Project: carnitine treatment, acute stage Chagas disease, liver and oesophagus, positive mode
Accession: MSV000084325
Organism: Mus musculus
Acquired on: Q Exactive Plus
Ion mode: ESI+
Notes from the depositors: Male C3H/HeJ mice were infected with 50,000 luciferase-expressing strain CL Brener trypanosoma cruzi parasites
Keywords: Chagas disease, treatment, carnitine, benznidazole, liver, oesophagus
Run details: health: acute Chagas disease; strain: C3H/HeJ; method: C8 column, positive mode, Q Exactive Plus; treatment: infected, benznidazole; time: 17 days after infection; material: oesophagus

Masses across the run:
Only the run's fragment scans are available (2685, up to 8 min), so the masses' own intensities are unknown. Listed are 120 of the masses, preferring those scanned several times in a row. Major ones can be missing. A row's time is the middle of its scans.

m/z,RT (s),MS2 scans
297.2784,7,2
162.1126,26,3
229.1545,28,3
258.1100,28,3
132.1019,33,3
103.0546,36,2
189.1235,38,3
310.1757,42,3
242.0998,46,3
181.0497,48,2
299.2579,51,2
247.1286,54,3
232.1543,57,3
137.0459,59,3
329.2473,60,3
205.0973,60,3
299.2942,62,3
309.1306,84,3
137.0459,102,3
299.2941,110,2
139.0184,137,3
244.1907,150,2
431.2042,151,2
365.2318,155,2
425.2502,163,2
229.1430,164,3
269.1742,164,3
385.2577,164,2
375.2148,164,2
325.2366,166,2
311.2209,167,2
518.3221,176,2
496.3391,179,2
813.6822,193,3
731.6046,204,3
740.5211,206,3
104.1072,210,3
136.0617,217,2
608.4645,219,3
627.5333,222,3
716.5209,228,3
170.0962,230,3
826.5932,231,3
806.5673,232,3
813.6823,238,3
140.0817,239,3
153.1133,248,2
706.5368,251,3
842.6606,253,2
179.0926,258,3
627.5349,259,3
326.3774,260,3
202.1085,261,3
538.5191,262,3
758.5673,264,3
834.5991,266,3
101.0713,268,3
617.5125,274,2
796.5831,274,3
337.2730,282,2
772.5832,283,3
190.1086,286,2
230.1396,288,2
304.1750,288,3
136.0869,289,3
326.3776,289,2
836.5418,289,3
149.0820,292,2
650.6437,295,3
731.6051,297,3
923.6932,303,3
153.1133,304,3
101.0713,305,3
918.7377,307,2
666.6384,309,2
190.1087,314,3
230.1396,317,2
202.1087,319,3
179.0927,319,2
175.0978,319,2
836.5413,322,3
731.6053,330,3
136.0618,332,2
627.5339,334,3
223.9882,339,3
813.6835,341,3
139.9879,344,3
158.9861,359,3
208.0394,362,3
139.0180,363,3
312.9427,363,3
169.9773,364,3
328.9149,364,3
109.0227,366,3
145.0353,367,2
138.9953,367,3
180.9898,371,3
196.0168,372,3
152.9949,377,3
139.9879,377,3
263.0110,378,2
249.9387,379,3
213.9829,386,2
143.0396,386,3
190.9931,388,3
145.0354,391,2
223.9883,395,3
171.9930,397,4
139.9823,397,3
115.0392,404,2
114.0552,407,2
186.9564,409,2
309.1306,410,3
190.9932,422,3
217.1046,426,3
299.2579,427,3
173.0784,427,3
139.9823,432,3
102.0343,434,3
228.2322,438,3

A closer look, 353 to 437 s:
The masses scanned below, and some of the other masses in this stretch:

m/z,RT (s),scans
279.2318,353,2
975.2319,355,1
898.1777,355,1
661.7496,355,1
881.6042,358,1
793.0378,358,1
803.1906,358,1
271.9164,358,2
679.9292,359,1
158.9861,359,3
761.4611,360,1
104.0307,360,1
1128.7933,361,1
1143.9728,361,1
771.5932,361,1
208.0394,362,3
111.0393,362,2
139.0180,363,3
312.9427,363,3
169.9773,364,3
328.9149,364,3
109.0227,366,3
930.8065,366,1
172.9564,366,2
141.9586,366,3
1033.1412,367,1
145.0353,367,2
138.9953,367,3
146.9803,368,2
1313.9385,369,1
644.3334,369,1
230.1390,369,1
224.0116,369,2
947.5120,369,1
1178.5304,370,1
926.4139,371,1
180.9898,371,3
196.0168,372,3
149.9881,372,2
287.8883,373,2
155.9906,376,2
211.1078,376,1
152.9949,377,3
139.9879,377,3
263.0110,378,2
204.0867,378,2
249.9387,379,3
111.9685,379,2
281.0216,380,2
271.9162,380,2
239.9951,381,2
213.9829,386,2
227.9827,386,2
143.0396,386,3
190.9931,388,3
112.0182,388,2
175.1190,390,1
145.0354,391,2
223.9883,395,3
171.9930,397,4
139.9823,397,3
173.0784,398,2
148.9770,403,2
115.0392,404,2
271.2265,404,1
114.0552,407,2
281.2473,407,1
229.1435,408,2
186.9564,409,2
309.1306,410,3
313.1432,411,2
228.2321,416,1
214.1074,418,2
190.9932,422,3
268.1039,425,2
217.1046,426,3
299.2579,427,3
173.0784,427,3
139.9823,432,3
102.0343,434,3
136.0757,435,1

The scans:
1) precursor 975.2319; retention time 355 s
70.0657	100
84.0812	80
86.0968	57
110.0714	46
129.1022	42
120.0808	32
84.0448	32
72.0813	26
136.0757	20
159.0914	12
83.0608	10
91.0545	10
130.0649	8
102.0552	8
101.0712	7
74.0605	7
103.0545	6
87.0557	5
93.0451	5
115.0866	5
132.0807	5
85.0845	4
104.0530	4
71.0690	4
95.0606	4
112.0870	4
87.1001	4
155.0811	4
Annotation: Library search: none. Formula: undetermined. Fragments with one fitting formula: 159.0914 C10H11N2+, 130.0649 C9H8N+, 120.0808 C8H10N+, 110.0714 C5H8N3+, 103.0545 C8H7+, 102.0552 C4H8NO2+, 101.0712 C4H9N2O+, 93.0451 C5H5N2+, 91.0545 C7H7+, 87.0557 C3H7N2O+, 86.0968 C5H12N+, 84.0812 C5H10N+, 84.0448 C4H6NO+, 83.0608 C4H7N2+, 74.0605 C3H8NO+, 72.0813 C4H10N+, 70.0657 C4H8N+.

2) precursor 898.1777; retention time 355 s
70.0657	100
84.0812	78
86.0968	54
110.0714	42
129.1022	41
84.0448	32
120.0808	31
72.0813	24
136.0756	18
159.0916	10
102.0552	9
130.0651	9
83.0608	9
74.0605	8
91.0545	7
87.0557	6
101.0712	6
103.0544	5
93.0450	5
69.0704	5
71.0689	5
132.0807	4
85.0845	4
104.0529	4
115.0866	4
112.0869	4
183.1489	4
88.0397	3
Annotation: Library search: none. Formula: undetermined. Fragments with one fitting formula: 159.0916 C10H11N2+, 130.0651 C9H8N+, 120.0808 C8H10N+, 110.0714 C5H8N3+, 103.0544 C8H7+, 102.0552 C4H8NO2+, 101.0712 C4H9N2O+, 91.0545 C7H7+, 87.0557 C3H7N2O+, 86.0968 C5H12N+, 84.0812 C5H10N+, 84.0448 C4H6NO+, 83.0608 C4H7N2+, 74.0605 C3H8NO+, 72.0813 C4H10N+, 70.0657 C4H8N+.

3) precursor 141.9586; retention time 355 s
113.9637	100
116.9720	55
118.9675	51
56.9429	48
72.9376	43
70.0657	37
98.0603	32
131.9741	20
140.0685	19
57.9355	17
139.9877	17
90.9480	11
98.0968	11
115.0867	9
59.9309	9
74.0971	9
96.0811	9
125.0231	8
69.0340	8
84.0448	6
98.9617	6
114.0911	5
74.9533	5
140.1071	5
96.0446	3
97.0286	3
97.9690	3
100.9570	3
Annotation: Likely inorganic or metal-containing ion. Estimated probability 0.80.

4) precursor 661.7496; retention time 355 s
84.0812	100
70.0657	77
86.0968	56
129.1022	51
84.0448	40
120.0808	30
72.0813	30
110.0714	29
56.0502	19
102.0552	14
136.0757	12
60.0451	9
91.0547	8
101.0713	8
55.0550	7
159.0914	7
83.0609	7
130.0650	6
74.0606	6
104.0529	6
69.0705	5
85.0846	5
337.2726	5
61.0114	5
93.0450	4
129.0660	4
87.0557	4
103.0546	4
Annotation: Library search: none. Formula: undetermined. Fragments with one fitting formula: 159.0914 C10H11N2+, 130.0650 C9H8N+, 120.0808 C8H10N+, 110.0714 C5H8N3+, 102.0552 C4H8NO2+, 101.0713 C4H9N2O+, 91.0547 C7H7+, 86.0968 C5H12N+, 84.0812 C5H10N+, 84.0448 C4H6NO+, 83.0609 C4H7N2+, 74.0606 C3H8NO+, 72.0813 C4H10N+, 70.0657 C4H8N+, 69.0705 C5H9+, 60.0451 C2H6NO+, 56.0502 C3H6N+, 55.0550 C4H7+.

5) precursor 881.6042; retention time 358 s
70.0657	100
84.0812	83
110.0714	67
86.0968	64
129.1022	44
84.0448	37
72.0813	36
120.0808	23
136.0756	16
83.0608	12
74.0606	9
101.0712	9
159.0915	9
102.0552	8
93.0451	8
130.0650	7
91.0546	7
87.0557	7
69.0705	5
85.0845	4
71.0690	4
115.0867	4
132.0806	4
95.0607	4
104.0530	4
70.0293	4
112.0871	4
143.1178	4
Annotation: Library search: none. Formula: undetermined. Fragments with one fitting formula: 159.0915 C10H11N2+, 130.0650 C9H8N+, 120.0808 C8H10N+, 110.0714 C5H8N3+, 102.0552 C4H8NO2+, 101.0712 C4H9N2O+, 93.0451 C5H5N2+, 91.0546 C7H7+, 87.0557 C3H7N2O+, 86.0968 C5H12N+, 84.0812 C5H10N+, 84.0448 C4H6NO+, 83.0608 C4H7N2+, 74.0606 C3H8NO+, 72.0813 C4H10N+, 70.0657 C4H8N+.

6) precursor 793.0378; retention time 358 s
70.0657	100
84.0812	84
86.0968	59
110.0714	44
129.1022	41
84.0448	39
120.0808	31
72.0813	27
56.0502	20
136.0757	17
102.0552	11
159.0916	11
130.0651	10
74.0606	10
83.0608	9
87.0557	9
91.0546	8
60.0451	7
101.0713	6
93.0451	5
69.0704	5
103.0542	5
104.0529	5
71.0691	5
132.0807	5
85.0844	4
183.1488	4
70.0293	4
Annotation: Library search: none. Formula: undetermined. Fragments with one fitting formula: 159.0916 C10H11N2+, 130.0651 C9H8N+, 120.0808 C8H10N+, 110.0714 C5H8N3+, 102.0552 C4H8NO2+, 101.0713 C4H9N2O+, 93.0451 C5H5N2+, 91.0546 C7H7+, 87.0557 C3H7N2O+, 86.0968 C5H12N+, 84.0812 C5H10N+, 84.0448 C4H6NO+, 83.0608 C4H7N2+, 74.0606 C3H8NO+, 72.0813 C4H10N+, 70.0657 C4H8N+, 69.0704 C5H9+, 60.0451 C2H6NO+, 56.0502 C3H6N+.

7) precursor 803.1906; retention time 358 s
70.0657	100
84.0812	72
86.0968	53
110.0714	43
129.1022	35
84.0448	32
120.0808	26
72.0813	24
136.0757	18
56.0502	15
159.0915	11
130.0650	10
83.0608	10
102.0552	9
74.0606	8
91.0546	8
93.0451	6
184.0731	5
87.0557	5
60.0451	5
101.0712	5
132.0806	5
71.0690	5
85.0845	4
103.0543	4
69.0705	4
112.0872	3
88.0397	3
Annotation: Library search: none. Formula: undetermined. Fragments with one fitting formula: 159.0915 C10H11N2+, 130.0650 C9H8N+, 120.0808 C8H10N+, 110.0714 C5H8N3+, 102.0552 C4H8NO2+, 93.0451 C5H5N2+, 91.0546 C7H7+, 87.0557 C3H7N2O+, 86.0968 C5H12N+, 84.0812 C5H10N+, 84.0448 C4H6NO+, 83.0608 C4H7N2+, 74.0606 C3H8NO+, 72.0813 C4H10N+, 70.0657 C4H8N+, 60.0451 C2H6NO+, 56.0502 C3H6N+.

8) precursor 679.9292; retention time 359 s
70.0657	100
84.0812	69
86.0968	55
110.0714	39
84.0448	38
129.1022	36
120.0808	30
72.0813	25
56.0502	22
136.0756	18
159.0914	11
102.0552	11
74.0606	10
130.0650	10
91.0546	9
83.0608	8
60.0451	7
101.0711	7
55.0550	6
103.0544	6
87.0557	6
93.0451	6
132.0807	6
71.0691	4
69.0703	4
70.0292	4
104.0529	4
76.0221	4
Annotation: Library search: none. Formula: undetermined. Fragments with one fitting formula: 159.0914 C10H11N2+, 132.0807 C9H10N+, 130.0650 C9H8N+, 120.0808 C8H10N+, 110.0714 C5H8N3+, 103.0544 C8H7+, 102.0552 C4H8NO2+, 101.0711 C4H9N2O+, 93.0451 C5H5N2+, 91.0546 C7H7+, 87.0557 C3H7N2O+, 86.0968 C5H12N+, 84.0812 C5H10N+, 84.0448 C4H6NO+, 83.0608 C4H7N2+, 74.0606 C3H8NO+, 72.0813 C4H10N+, 70.0657 C4H8N+, 60.0451 C2H6NO+, 56.0502 C3H6N+, 55.0550 C4H7+.

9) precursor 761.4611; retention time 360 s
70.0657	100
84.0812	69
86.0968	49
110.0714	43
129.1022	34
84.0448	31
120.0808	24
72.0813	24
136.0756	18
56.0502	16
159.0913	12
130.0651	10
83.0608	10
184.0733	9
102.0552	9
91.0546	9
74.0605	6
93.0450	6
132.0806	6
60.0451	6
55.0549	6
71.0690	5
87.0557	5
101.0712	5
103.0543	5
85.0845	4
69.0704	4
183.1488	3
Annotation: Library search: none. Formula: undetermined. Fragments with one fitting formula: 159.0913 C10H11N2+, 132.0806 C9H10N+, 130.0651 C9H8N+, 120.0808 C8H10N+, 110.0714 C5H8N3+, 102.0552 C4H8NO2+, 93.0450 C5H5N2+, 91.0546 C7H7+, 87.0557 C3H7N2O+, 86.0968 C5H12N+, 84.0812 C5H10N+, 84.0448 C4H6NO+, 83.0608 C4H7N2+, 74.0605 C3H8NO+, 72.0813 C4H10N+, 70.0657 C4H8N+, 60.0451 C2H6NO+, 56.0502 C3H6N+, 55.0549 C4H7+.

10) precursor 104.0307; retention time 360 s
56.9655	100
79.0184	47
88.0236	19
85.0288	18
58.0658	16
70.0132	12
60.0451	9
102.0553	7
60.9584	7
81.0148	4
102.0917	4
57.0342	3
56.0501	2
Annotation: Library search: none. Formula: undetermined.

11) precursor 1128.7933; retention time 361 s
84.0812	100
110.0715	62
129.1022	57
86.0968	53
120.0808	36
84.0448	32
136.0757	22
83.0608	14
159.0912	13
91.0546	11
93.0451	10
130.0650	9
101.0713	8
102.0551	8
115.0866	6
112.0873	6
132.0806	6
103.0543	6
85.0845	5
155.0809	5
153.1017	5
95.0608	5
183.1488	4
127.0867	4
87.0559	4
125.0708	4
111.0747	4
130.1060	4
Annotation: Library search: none. Formula: undetermined. Fragments with one fitting formula: 159.0912 C10H11N2+, 132.0806 C9H10N+, 130.0650 C9H8N+, 120.0808 C8H10N+, 115.0866 C5H11N2O+, 110.0715 C5H8N3+, 103.0543 C8H7+, 102.0551 C4H8NO2+, 101.0713 C4H9N2O+, 93.0451 C5H5N2+, 91.0546 C7H7+, 86.0968 C5H12N+, 84.0812 C5H10N+, 84.0448 C4H6NO+, 83.0608 C4H7N2+.

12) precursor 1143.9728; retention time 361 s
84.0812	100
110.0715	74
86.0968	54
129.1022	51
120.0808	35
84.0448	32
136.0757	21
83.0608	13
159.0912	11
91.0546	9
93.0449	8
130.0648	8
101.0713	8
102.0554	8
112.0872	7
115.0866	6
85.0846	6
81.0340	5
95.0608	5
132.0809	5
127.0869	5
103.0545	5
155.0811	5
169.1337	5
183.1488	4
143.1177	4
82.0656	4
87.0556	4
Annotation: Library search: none. Formula: undetermined. Fragments with one fitting formula: 159.0912 C10H11N2+, 132.0809 C9H10N+, 130.0648 C9H8N+, 120.0808 C8H10N+, 115.0866 C5H11N2O+, 112.0872 C5H10N3+, 110.0715 C5H8N3+, 102.0554 C4H8NO2+, 101.0713 C4H9N2O+, 95.0608 C5H7N2+, 93.0449 C5H5N2+, 91.0546 C7H7+, 86.0968 C5H12N+, 84.0812 C5H10N+, 84.0448 C4H6NO+, 83.0608 C4H7N2+, 81.0340 C5H5O+.

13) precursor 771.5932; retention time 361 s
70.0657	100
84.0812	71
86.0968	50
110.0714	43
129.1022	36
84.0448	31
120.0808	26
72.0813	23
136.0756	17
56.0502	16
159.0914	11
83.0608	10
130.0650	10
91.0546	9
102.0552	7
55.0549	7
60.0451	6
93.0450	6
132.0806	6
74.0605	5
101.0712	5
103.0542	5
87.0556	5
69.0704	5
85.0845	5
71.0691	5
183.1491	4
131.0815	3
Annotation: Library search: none. Formula: undetermined. Fragments with one fitting formula: 159.0914 C10H11N2+, 132.0806 C9H10N+, 130.0650 C9H8N+, 120.0808 C8H10N+, 110.0714 C5H8N3+, 102.0552 C4H8NO2+, 93.0450 C5H5N2+, 91.0546 C7H7+, 86.0968 C5H12N+, 84.0812 C5H10N+, 84.0448 C4H6NO+, 83.0608 C4H7N2+, 74.0605 C3H8NO+, 72.0813 C4H10N+, 70.0657 C4H8N+, 60.0451 C2H6NO+, 56.0502 C3H6N+, 55.0549 C4H7+.

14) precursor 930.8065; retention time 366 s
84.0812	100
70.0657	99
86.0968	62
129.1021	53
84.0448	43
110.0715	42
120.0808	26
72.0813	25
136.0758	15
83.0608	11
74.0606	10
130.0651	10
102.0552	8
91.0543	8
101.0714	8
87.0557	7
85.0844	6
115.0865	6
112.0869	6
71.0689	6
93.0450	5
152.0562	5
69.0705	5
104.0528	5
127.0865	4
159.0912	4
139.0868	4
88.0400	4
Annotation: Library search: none. Formula: undetermined. Fragments with one fitting formula: 130.0651 C9H8N+, 120.0808 C8H10N+, 115.0865 C5H11N2O+, 112.0869 C5H10N3+, 110.0715 C5H8N3+, 102.0552 C4H8NO2+, 101.0714 C4H9N2O+, 93.0450 C5H5N2+, 91.0543 C7H7+, 87.0557 C3H7N2O+, 86.0968 C5H12N+, 84.0812 C5H10N+, 84.0448 C4H6NO+, 83.0608 C4H7N2+, 74.0606 C3H8NO+, 72.0813 C4H10N+, 70.0657 C4H8N+.

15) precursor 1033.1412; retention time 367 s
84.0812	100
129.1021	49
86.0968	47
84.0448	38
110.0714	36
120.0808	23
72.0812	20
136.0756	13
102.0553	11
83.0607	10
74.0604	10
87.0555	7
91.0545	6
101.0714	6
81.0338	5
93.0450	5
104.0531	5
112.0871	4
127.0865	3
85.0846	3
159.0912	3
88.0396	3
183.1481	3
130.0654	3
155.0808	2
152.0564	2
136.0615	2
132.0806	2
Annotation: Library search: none. Formula: undetermined. Fragments with one fitting formula: 120.0808 C8H10N+, 110.0714 C5H8N3+, 102.0553 C4H8NO2+, 101.0714 C4H9N2O+, 91.0545 C7H7+, 87.0555 C3H7N2O+, 86.0968 C5H12N+, 84.0812 C5H10N+, 84.0448 C4H6NO+, 83.0607 C4H7N2+, 81.0338 C5H5O+, 74.0604 C3H8NO+, 72.0812 C4H10N+.

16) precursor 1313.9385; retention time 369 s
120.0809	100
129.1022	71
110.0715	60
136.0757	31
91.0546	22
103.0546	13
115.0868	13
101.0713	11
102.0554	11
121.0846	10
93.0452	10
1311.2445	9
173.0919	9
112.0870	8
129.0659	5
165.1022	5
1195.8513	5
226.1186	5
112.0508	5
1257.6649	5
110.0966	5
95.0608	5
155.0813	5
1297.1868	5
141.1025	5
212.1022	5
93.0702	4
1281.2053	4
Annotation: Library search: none. Formula: undetermined. Fragments with one fitting formula: 173.0919 C7H13N2O3+, 129.0659 C5H9N2O2+, 120.0809 C8H10N+, 115.0868 C5H11N2O+, 112.0870 C5H10N3+, 112.0508 C4H6N3O+, 110.0715 C5H8N3+, 103.0546 C8H7+, 102.0554 C4H8NO2+, 101.0713 C4H9N2O+, 93.0452 C5H5N2+, 91.0546 C7H7+.

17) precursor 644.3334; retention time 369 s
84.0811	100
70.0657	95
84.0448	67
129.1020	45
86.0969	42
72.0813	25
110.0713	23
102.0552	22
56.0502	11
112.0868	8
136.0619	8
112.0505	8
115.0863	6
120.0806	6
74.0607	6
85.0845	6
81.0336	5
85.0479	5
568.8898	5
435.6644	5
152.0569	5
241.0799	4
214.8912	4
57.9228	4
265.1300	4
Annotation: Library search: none. Ranked ion formulas (unconfirmed): C25H50N5O14+, score 0.18. Fragments with one fitting formula: 120.0806 C8H10N+, 115.0863 C5H11N2O+, 112.0868 C5H10N3+, 112.0505 C4H6N3O+, 110.0713 C5H8N3+, 102.0552 C4H8NO2+, 86.0969 C5H12N+, 84.0811 C5H10N+, 84.0448 C4H6NO+, 74.0607 C3H8NO+, 72.0813 C4H10N+, 70.0657 C4H8N+, 56.0502 C3H6N+.

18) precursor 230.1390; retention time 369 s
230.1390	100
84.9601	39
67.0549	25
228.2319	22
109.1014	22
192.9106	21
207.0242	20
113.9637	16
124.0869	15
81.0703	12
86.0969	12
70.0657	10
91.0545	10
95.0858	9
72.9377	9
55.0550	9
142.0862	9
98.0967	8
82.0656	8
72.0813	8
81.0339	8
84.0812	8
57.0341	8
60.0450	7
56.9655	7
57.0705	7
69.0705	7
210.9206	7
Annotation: Best ion formula, uncertain: C11H20NO4+. Estimated probability 0.85.
Fragment ions:
230.1390: C11H20NO4+ precursor
142.0862: C7H12NO2+ (C4H8O2 lost)
109.1014: C8H13+
98.0967: C6H12N+
95.0858: C7H11+
91.0545: C7H7+
86.0969: C5H12N+
84.0812: C5H10N+
82.0656: C5H8N+
81.0703: C6H9+
81.0339: C5H5O+
72.0813: C4H10N+
70.0657: C4H8N+
69.0705: C5H9+
67.0549: C5H7+
60.0450: C2H6NO+
57.0705: C4H9+
57.0341: C3H5O+
55.0550: C4H7+

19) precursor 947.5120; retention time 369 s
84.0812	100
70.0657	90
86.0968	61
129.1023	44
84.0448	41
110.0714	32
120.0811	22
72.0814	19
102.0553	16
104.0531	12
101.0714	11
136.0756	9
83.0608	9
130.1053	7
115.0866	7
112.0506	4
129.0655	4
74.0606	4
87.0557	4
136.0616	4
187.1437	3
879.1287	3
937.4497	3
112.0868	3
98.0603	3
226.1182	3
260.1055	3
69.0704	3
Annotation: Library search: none. Formula: undetermined. Fragments with one fitting formula: 120.0811 C8H10N+, 115.0866 C5H11N2O+, 110.0714 C5H8N3+, 102.0553 C4H8NO2+, 101.0714 C4H9N2O+, 86.0968 C5H12N+, 84.0812 C5H10N+, 84.0448 C4H6NO+, 83.0608 C4H7N2+, 72.0814 C4H10N+, 70.0657 C4H8N+.

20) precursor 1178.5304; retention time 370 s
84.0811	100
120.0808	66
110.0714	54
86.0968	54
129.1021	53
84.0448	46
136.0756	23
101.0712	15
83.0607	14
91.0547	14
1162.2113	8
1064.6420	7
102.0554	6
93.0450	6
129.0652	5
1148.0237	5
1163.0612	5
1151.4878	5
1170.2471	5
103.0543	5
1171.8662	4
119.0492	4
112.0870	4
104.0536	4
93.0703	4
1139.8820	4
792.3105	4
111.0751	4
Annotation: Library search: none. Formula: undetermined. Fragments with one fitting formula: 120.0808 C8H10N+, 110.0714 C5H8N3+, 102.0554 C4H8NO2+, 101.0712 C4H9N2O+, 93.0450 C5H5N2+, 91.0547 C7H7+, 86.0968 C5H12N+, 84.0811 C5H10N+, 84.0448 C4H6NO+, 83.0607 C4H7N2+.

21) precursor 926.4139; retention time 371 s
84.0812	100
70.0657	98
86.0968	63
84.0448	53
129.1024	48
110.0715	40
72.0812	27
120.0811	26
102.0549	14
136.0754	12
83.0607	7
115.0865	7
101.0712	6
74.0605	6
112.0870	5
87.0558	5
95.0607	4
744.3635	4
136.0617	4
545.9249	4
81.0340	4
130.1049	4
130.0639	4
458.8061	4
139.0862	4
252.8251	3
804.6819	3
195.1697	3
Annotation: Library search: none. Formula: undetermined. Fragments with one fitting formula: 120.0811 C8H10N+, 115.0865 C5H11N2O+, 112.0870 C5H10N3+, 110.0715 C5H8N3+, 102.0549 C4H8NO2+, 101.0712 C4H9N2O+, 86.0968 C5H12N+, 84.0812 C5H10N+, 84.0448 C4H6NO+, 83.0607 C4H7N2+, 74.0605 C3H8NO+, 72.0812 C4H10N+, 70.0657 C4H8N+.

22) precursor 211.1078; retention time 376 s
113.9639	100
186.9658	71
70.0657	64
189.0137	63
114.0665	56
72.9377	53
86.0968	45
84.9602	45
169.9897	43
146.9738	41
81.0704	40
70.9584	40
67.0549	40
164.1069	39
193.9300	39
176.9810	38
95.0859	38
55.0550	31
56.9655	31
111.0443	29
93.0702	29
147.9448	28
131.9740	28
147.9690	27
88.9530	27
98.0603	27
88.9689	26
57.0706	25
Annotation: Best ion formula, uncertain: C10H15N2O3+.

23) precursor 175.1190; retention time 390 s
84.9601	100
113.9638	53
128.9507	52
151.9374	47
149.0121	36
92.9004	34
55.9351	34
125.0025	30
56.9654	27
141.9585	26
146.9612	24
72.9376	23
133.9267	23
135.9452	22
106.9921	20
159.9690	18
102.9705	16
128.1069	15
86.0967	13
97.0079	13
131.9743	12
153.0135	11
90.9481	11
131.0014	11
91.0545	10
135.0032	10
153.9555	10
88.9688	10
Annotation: Best ion formula, uncertain: C6H15N4O2+. The call may need more than this one scan. Some main peaks are unassigned, so the spectrum may be mixed.

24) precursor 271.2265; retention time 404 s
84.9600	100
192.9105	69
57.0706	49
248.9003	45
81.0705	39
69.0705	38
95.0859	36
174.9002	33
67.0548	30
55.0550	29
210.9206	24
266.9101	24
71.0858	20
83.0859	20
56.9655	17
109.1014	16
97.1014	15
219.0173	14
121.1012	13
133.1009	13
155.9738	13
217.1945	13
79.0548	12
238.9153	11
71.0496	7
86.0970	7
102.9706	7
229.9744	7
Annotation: Best ion formula, uncertain: C16H31O3+.

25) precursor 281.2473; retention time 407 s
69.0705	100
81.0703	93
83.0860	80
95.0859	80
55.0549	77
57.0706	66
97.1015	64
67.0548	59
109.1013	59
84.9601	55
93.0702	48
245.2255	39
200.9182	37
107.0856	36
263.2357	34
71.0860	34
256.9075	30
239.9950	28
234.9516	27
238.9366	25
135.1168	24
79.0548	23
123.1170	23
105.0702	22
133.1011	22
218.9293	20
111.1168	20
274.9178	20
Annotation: Ion formula C18H33O2+; adduct and structure open. Estimated probability 1.00. Class: Fatty Acyls.
Fragment ions:
135.1168: C10H15+
133.1011: C10H13+
123.1170: C9H15+
111.1168: C8H15+
109.1013: C8H13+
107.0856: C8H11+
105.0702: C8H9+
97.1015: C7H13+
95.0859: C7H11+
93.0702: C7H9+
83.0860: C6H11+
81.0703: C6H9+
79.0548: C6H7+
71.0860: C5H11+
69.0705: C5H9+
67.0548: C5H7+
57.0706: C4H9+
55.0549: C4H7+

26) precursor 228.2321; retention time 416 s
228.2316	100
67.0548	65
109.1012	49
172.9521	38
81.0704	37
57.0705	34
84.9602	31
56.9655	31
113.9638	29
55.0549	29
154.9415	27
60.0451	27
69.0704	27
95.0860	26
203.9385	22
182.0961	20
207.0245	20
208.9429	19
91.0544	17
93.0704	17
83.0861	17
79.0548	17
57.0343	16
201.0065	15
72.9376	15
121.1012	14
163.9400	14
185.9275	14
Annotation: Ion formula C14H30NO+; adduct and structure open. Estimated probability 0.92.
Fragment ions:
228.2316: C14H30NO+ precursor
121.1012: C9H13+
109.1012: C8H13+
95.0860: C7H11+
93.0704: C7H9+
83.0861: C6H11+
81.0704: C6H9+
79.0548: C6H7+
69.0704: C5H9+
67.0548: C5H7+
57.0705: C4H9+
57.0343: C3H5O+
55.0549: C4H7+

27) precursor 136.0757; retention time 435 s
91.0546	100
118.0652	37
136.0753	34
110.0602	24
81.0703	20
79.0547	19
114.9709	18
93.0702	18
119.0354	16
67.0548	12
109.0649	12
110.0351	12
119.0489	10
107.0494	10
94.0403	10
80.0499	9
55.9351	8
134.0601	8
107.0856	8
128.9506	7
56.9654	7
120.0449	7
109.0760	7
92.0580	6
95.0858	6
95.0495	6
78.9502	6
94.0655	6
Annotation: Ion formula C8H10NO+; adduct and structure open. Estimated probability 0.99.
Fragment ions:
136.0753: C8H10NO+ precursor
120.0449: C7H6NO+ (CH4 lost)
119.0489: C8H7O+ (NH3 lost)
118.0652: C8H8N+ (H2O lost)
110.0602: C6H8NO+ (C2H2 lost)
109.0649: C7H9O+ (HCN lost)
107.0494: C7H7O+ (CH3N lost)
95.0495: C6H7O+ (C2H3N lost)
94.0655: C6H8N+ (C2H2O lost)
93.0702: C7H9+ (HNCO lost)
91.0546: C7H7+ (CH3NO lost)
81.0703: C6H9+ (C2HNO lost)
80.0499: C5H6N+ (C3H4O lost)
79.0547: C6H7+ (C2H3NO lost)
67.0548: C5H7+ (C3H3NO lost)

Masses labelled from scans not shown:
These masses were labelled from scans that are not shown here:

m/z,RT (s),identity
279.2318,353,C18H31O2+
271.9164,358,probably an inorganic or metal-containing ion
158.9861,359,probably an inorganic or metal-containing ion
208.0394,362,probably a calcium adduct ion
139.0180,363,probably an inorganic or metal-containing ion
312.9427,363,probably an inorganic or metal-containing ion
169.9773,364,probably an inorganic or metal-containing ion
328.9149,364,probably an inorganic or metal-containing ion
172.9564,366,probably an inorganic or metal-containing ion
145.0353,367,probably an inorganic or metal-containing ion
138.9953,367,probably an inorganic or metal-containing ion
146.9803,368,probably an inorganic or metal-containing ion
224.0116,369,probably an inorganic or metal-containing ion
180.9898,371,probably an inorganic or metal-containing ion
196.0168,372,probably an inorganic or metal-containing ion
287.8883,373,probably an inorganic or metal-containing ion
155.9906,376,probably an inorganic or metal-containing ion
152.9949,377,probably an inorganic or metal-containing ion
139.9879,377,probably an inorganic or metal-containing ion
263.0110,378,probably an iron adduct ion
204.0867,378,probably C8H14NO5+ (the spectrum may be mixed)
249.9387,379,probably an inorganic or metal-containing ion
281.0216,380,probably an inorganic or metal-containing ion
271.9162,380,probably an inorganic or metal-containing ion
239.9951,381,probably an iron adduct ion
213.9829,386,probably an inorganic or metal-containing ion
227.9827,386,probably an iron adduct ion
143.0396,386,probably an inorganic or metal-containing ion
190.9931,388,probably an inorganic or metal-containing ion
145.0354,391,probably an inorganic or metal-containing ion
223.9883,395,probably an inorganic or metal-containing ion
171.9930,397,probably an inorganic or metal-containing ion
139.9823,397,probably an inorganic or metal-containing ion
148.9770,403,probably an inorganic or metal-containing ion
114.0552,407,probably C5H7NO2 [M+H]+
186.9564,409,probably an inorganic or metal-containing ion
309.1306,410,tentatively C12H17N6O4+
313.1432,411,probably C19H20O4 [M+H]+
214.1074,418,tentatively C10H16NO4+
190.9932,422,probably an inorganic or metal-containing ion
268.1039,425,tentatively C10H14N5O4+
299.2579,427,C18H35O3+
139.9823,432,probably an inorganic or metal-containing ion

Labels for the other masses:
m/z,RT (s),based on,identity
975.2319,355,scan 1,not assigned
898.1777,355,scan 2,not assigned
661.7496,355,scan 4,not assigned
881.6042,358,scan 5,not assigned
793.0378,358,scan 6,not assigned
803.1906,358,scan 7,not assigned
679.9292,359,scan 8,not assigned
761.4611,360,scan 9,not assigned
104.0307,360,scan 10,not assigned
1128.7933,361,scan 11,not assigned
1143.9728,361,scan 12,not assigned
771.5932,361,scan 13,not assigned
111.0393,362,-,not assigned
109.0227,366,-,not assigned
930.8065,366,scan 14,not assigned
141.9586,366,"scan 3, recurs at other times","probably an inorganic or metal-containing ion (perhaps background, or a peak's tail)"
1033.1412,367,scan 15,not assigned
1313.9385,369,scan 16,not assigned
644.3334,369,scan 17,not assigned
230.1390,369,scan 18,tentatively C11H20NO4+
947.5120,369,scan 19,not assigned
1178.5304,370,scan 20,not assigned
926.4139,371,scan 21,not assigned
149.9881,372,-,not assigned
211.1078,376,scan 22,tentatively C10H15N2O3+
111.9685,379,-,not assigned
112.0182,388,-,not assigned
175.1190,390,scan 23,tentatively C6H15N4O2+ (the spectrum may be mixed)
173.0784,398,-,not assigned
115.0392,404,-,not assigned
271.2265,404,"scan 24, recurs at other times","tentatively C16H31O3+ (perhaps background, or a peak's tail)"
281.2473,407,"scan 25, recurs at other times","C18H33O2+ (perhaps background, or a peak's tail)"
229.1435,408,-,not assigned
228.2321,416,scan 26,C14H30NO+
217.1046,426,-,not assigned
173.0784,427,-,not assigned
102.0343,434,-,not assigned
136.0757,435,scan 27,C8H10NO+